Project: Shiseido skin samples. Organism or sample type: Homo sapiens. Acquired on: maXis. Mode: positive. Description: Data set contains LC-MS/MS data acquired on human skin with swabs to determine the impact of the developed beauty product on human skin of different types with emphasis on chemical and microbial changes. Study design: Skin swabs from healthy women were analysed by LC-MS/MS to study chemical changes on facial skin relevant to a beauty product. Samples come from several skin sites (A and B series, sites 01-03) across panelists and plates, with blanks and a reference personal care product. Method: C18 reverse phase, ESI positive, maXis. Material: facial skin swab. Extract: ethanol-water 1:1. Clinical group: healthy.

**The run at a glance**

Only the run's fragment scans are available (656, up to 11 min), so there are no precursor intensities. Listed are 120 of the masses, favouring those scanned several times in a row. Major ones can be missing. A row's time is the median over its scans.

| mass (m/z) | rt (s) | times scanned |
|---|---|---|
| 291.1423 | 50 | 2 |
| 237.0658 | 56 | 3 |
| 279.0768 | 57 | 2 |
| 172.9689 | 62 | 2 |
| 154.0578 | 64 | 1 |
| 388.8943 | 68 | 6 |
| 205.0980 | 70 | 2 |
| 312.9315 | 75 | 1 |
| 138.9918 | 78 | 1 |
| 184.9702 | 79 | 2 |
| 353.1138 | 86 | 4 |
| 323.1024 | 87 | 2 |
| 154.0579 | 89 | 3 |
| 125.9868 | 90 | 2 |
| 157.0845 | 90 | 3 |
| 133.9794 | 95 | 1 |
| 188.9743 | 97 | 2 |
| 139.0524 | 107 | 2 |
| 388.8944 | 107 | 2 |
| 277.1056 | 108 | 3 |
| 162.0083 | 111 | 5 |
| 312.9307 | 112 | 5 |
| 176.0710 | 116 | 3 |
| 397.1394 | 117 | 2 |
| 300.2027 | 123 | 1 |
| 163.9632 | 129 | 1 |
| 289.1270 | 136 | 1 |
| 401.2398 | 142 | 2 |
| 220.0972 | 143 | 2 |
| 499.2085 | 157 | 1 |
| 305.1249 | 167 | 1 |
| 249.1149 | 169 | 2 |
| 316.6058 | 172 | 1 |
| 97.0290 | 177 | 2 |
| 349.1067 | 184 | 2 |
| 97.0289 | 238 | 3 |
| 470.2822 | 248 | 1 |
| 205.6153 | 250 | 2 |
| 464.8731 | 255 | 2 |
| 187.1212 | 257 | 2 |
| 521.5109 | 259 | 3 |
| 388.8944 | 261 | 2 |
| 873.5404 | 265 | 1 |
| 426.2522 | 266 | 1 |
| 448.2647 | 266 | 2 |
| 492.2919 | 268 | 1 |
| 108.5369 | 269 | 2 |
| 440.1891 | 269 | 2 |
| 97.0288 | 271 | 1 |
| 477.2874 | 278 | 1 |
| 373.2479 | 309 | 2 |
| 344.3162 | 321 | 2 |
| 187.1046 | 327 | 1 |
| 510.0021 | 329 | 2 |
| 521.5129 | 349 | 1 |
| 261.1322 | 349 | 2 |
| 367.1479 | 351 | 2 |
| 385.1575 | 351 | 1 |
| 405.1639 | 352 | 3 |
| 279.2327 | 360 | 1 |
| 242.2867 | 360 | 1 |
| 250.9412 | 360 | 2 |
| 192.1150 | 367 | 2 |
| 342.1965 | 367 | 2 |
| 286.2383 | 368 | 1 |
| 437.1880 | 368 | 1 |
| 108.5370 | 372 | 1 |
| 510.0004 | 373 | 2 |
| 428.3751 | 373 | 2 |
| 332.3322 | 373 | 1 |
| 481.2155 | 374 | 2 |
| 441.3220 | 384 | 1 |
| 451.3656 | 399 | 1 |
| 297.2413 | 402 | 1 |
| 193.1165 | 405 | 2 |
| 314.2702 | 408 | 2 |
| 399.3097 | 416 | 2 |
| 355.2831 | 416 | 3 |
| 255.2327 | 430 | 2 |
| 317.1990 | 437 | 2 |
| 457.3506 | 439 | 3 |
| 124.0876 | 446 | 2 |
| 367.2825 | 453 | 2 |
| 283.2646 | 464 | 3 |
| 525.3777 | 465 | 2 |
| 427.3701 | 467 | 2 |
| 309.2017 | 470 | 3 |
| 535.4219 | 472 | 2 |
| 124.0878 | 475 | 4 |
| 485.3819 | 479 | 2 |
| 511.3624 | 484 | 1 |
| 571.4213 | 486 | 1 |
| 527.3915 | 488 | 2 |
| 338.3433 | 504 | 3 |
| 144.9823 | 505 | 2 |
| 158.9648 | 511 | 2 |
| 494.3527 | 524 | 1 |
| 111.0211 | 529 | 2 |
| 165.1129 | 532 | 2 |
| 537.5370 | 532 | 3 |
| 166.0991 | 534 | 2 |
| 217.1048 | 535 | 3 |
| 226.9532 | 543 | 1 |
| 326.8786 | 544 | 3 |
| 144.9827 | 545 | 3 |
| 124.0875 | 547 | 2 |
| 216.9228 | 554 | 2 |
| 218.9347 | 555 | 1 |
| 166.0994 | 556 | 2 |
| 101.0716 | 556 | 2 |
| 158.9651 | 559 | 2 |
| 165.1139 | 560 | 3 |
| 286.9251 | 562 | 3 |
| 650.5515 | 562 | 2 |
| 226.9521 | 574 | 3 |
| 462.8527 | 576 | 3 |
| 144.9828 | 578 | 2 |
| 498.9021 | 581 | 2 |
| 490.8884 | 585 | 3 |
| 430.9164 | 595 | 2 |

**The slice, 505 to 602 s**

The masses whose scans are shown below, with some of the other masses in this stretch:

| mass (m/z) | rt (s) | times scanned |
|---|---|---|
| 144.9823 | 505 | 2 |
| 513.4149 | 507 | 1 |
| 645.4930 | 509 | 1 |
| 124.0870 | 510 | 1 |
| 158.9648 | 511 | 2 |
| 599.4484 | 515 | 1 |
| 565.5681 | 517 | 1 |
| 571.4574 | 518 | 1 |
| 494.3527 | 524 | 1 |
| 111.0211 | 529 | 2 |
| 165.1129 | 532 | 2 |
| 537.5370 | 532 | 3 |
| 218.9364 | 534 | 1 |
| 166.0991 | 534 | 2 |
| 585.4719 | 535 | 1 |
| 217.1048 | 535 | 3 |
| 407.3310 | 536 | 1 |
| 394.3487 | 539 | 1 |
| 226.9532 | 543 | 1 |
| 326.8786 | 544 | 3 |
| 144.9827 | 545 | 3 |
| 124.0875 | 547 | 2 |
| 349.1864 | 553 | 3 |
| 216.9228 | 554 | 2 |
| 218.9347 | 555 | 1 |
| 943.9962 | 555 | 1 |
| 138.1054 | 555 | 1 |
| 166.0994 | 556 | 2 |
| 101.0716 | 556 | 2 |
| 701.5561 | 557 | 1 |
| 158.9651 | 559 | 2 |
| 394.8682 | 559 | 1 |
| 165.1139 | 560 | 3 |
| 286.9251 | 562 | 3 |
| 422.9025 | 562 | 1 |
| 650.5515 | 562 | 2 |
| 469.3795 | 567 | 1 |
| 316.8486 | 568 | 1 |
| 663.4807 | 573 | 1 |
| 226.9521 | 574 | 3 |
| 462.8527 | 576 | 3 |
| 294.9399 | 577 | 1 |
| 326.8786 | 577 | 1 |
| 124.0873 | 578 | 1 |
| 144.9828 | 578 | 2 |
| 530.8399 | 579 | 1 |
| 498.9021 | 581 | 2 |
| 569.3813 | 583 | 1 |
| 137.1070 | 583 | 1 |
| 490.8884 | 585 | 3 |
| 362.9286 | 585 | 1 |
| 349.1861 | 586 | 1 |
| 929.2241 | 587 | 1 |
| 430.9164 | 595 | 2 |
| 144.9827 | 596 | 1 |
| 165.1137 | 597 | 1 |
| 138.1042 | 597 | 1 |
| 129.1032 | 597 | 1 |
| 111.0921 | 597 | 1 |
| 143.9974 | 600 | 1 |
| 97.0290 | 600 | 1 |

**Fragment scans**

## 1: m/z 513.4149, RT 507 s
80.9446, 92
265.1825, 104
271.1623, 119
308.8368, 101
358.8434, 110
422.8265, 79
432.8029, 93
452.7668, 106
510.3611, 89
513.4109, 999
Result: Tentative composition C28H58NaO6+. This ion alone may not settle the call.

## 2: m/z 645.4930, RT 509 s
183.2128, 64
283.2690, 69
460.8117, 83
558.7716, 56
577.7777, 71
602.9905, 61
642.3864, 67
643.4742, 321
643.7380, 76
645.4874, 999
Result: Tentative composition C34H70NaO9+. This ion alone may not settle the call.

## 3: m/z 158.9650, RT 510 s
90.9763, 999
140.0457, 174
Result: Likely salt cluster ion. This scan alone may not settle the call.

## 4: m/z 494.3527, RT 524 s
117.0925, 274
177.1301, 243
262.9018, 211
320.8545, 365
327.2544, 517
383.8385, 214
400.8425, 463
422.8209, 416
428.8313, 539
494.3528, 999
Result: Tentative composition C27H50NaO6+. The selected precursor is its M+1 isotope peak.

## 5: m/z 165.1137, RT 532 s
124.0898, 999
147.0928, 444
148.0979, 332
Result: Tentative composition C8H13N4+. This scan alone may not settle the call. Much of the strong signal is not assigned to this ion.

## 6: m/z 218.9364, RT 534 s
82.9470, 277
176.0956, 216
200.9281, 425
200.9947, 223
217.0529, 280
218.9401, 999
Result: Likely inorganic or metal-containing ion. This scan alone may not settle the call.

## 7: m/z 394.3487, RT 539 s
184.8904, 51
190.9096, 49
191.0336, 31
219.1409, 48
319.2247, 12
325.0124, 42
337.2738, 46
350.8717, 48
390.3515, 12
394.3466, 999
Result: Tentative composition C28H44N+. This scan alone may not settle the call.

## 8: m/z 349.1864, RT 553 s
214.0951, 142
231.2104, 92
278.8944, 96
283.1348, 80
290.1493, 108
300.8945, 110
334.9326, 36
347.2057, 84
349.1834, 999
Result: Tentative composition C18H23F2N4O+. This scan alone may not settle the call.

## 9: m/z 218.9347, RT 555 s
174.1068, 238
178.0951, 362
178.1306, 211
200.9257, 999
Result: Likely inorganic or metal-containing ion. This scan alone may not settle the call.

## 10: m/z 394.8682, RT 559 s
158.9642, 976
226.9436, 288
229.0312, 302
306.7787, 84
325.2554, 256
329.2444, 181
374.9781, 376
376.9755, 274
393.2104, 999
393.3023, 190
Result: Likely salt cluster ion: C3H7O8Cl2Na5K+. This scan alone may not settle the call.

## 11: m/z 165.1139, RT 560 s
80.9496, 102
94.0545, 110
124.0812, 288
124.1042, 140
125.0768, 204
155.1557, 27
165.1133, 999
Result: Tentative composition C8H13N4+. This scan alone may not settle the call.

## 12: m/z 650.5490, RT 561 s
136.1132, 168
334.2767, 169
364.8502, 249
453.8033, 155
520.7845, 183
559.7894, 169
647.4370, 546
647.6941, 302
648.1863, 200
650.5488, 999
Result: Not annotated.

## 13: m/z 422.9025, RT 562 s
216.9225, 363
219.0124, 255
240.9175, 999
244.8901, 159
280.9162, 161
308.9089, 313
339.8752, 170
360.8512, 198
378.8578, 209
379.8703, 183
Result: Likely inorganic or metal-containing ion. This scan alone may not settle the call.

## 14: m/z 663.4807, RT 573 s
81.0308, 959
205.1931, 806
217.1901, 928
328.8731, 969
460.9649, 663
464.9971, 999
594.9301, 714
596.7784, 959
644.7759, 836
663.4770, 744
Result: Tentative composition C37H68NaO8+. This ion alone may not settle the call. Much of the strong signal is not assigned to this ion.

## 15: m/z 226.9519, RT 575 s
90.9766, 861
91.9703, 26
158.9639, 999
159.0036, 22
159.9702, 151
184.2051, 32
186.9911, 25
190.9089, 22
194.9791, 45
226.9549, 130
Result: Likely salt cluster ion. This scan alone may not settle the call.

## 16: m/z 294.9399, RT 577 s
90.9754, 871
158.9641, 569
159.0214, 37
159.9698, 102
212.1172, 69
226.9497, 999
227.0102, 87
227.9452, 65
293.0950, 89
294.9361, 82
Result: Likely salt cluster ion.

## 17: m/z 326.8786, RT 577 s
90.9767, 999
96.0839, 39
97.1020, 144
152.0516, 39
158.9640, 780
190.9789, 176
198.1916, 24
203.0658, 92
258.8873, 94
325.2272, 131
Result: Likely salt cluster ion: C2H6O6Cl2Na4K+. This scan alone may not settle the call.

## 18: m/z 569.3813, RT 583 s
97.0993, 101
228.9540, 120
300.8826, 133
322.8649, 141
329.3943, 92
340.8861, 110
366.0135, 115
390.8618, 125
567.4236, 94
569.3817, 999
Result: The ion is C33H54NaO6+. This ion alone may not settle the call.

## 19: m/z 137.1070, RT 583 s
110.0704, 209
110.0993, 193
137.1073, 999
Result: Tentative composition C8H13N2+. This scan alone may not settle the call.

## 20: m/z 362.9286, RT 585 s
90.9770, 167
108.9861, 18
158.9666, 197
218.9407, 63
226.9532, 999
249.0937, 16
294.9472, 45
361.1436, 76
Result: Likely salt cluster ion.

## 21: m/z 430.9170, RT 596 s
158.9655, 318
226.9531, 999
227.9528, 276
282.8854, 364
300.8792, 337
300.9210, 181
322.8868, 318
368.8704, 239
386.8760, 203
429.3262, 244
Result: Likely salt cluster ion. This scan alone may not settle the call.

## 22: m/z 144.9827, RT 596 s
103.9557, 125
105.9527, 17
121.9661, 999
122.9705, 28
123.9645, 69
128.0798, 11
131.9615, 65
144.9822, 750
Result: Likely chromium adduct ion: CrC2H7NO3+.

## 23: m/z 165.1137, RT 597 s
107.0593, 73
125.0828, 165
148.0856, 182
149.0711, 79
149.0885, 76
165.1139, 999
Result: Likely formula C8H12N4 ([M+H]+, ion C8H13N4+).
Candidates for C8H12N4 [M+H]+, with the chance of each: cyclooctane-1,3,5,7-tetraimine, N=C1CC(=N)CC(=N)CC(=N)C1, p=0.15 | N'-(4-hydrazinylphenyl)ethanimidamide, CC(N)=Nc1ccc(NN)cc1, p=0.07 | C=Nc1nc(C)[nH]c1N=C(C)C, p=0.05 | none of these, p=0.73

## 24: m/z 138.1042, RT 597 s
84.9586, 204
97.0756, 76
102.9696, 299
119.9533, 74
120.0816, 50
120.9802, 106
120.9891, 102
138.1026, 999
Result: Likely formula C7H11N3 ([M+H]+, ion C7H12N3+).

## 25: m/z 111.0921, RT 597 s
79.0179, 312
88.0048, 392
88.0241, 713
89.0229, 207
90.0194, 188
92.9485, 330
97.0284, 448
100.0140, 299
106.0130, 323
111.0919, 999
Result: Tentative composition C6H11N2+. Much of the strong signal is not assigned to this ion.

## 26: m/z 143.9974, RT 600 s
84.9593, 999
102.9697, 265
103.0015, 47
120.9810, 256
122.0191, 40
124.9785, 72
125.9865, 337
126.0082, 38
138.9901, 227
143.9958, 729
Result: Likely inorganic or metal-containing ion.

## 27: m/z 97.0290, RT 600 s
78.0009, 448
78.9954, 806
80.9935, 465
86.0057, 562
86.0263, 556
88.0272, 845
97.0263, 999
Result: Tentative composition C5H5O2+. This scan alone may not settle the call.

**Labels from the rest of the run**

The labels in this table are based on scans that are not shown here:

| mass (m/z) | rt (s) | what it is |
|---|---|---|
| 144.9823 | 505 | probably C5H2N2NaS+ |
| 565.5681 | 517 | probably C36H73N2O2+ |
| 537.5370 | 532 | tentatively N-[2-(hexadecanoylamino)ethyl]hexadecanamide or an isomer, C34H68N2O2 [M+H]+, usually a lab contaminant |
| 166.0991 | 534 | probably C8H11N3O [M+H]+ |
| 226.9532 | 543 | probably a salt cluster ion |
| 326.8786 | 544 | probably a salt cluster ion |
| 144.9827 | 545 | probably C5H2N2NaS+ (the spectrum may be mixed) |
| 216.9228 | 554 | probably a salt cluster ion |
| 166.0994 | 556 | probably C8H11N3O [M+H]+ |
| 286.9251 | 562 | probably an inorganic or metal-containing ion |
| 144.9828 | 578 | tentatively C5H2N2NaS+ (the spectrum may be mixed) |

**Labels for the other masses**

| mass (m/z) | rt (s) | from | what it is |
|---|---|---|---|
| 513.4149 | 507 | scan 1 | tentatively C28H58NaO6+ |
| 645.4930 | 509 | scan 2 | tentatively C34H70NaO9+ |
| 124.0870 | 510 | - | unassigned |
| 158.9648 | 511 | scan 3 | probably a salt cluster ion |
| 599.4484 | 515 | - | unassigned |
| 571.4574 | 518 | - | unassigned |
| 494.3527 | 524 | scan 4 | perhaps an isotope peak of C27H50NaO6+ |
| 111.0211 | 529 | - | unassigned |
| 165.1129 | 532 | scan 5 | tentatively C8H13N4+ (the spectrum may be mixed) |
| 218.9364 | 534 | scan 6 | probably an inorganic or metal-containing ion |
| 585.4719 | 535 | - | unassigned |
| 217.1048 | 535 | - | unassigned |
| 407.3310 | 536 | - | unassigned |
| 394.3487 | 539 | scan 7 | tentatively C28H44N+ |
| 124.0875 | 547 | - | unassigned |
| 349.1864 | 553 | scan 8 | tentatively C18H23F2N4O+ |
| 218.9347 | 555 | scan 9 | probably an inorganic or metal-containing ion |
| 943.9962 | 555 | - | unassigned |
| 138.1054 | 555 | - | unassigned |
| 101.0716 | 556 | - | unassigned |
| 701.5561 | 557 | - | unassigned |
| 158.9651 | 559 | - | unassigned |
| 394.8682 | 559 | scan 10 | probably a salt cluster ion |
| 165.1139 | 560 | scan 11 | tentatively C8H13N4+ |
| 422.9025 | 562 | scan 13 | probably an inorganic or metal-containing ion |
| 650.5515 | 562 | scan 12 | unassigned |
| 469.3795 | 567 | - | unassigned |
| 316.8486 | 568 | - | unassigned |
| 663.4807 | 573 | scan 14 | tentatively C37H68NaO8+ (the spectrum may be mixed) |
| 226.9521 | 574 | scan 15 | probably a salt cluster ion |
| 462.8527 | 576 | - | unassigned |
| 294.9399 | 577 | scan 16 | probably a salt cluster ion |
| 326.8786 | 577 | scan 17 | probably a salt cluster ion |
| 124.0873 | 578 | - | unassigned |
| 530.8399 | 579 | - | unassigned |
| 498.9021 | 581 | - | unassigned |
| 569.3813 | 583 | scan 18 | probably C33H54NaO6+ |
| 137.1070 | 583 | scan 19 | tentatively C8H13N2+ |
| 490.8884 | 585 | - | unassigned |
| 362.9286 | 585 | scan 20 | probably a salt cluster ion |
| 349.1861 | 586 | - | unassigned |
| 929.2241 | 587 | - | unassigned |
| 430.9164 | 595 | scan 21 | probably a salt cluster ion |
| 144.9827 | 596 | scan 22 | probably a chromium adduct ion |
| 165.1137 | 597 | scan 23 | probably C8H12N4 [M+H]+ |
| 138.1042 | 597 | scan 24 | probably C7H11N3 [M+H]+ |
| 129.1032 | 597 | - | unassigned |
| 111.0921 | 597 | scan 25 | tentatively C6H11N2+ (the spectrum may be mixed) |
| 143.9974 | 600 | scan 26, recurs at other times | probably an inorganic or metal-containing ion (perhaps background, or a peak's tail) |
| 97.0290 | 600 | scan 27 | tentatively C5H5O2+ |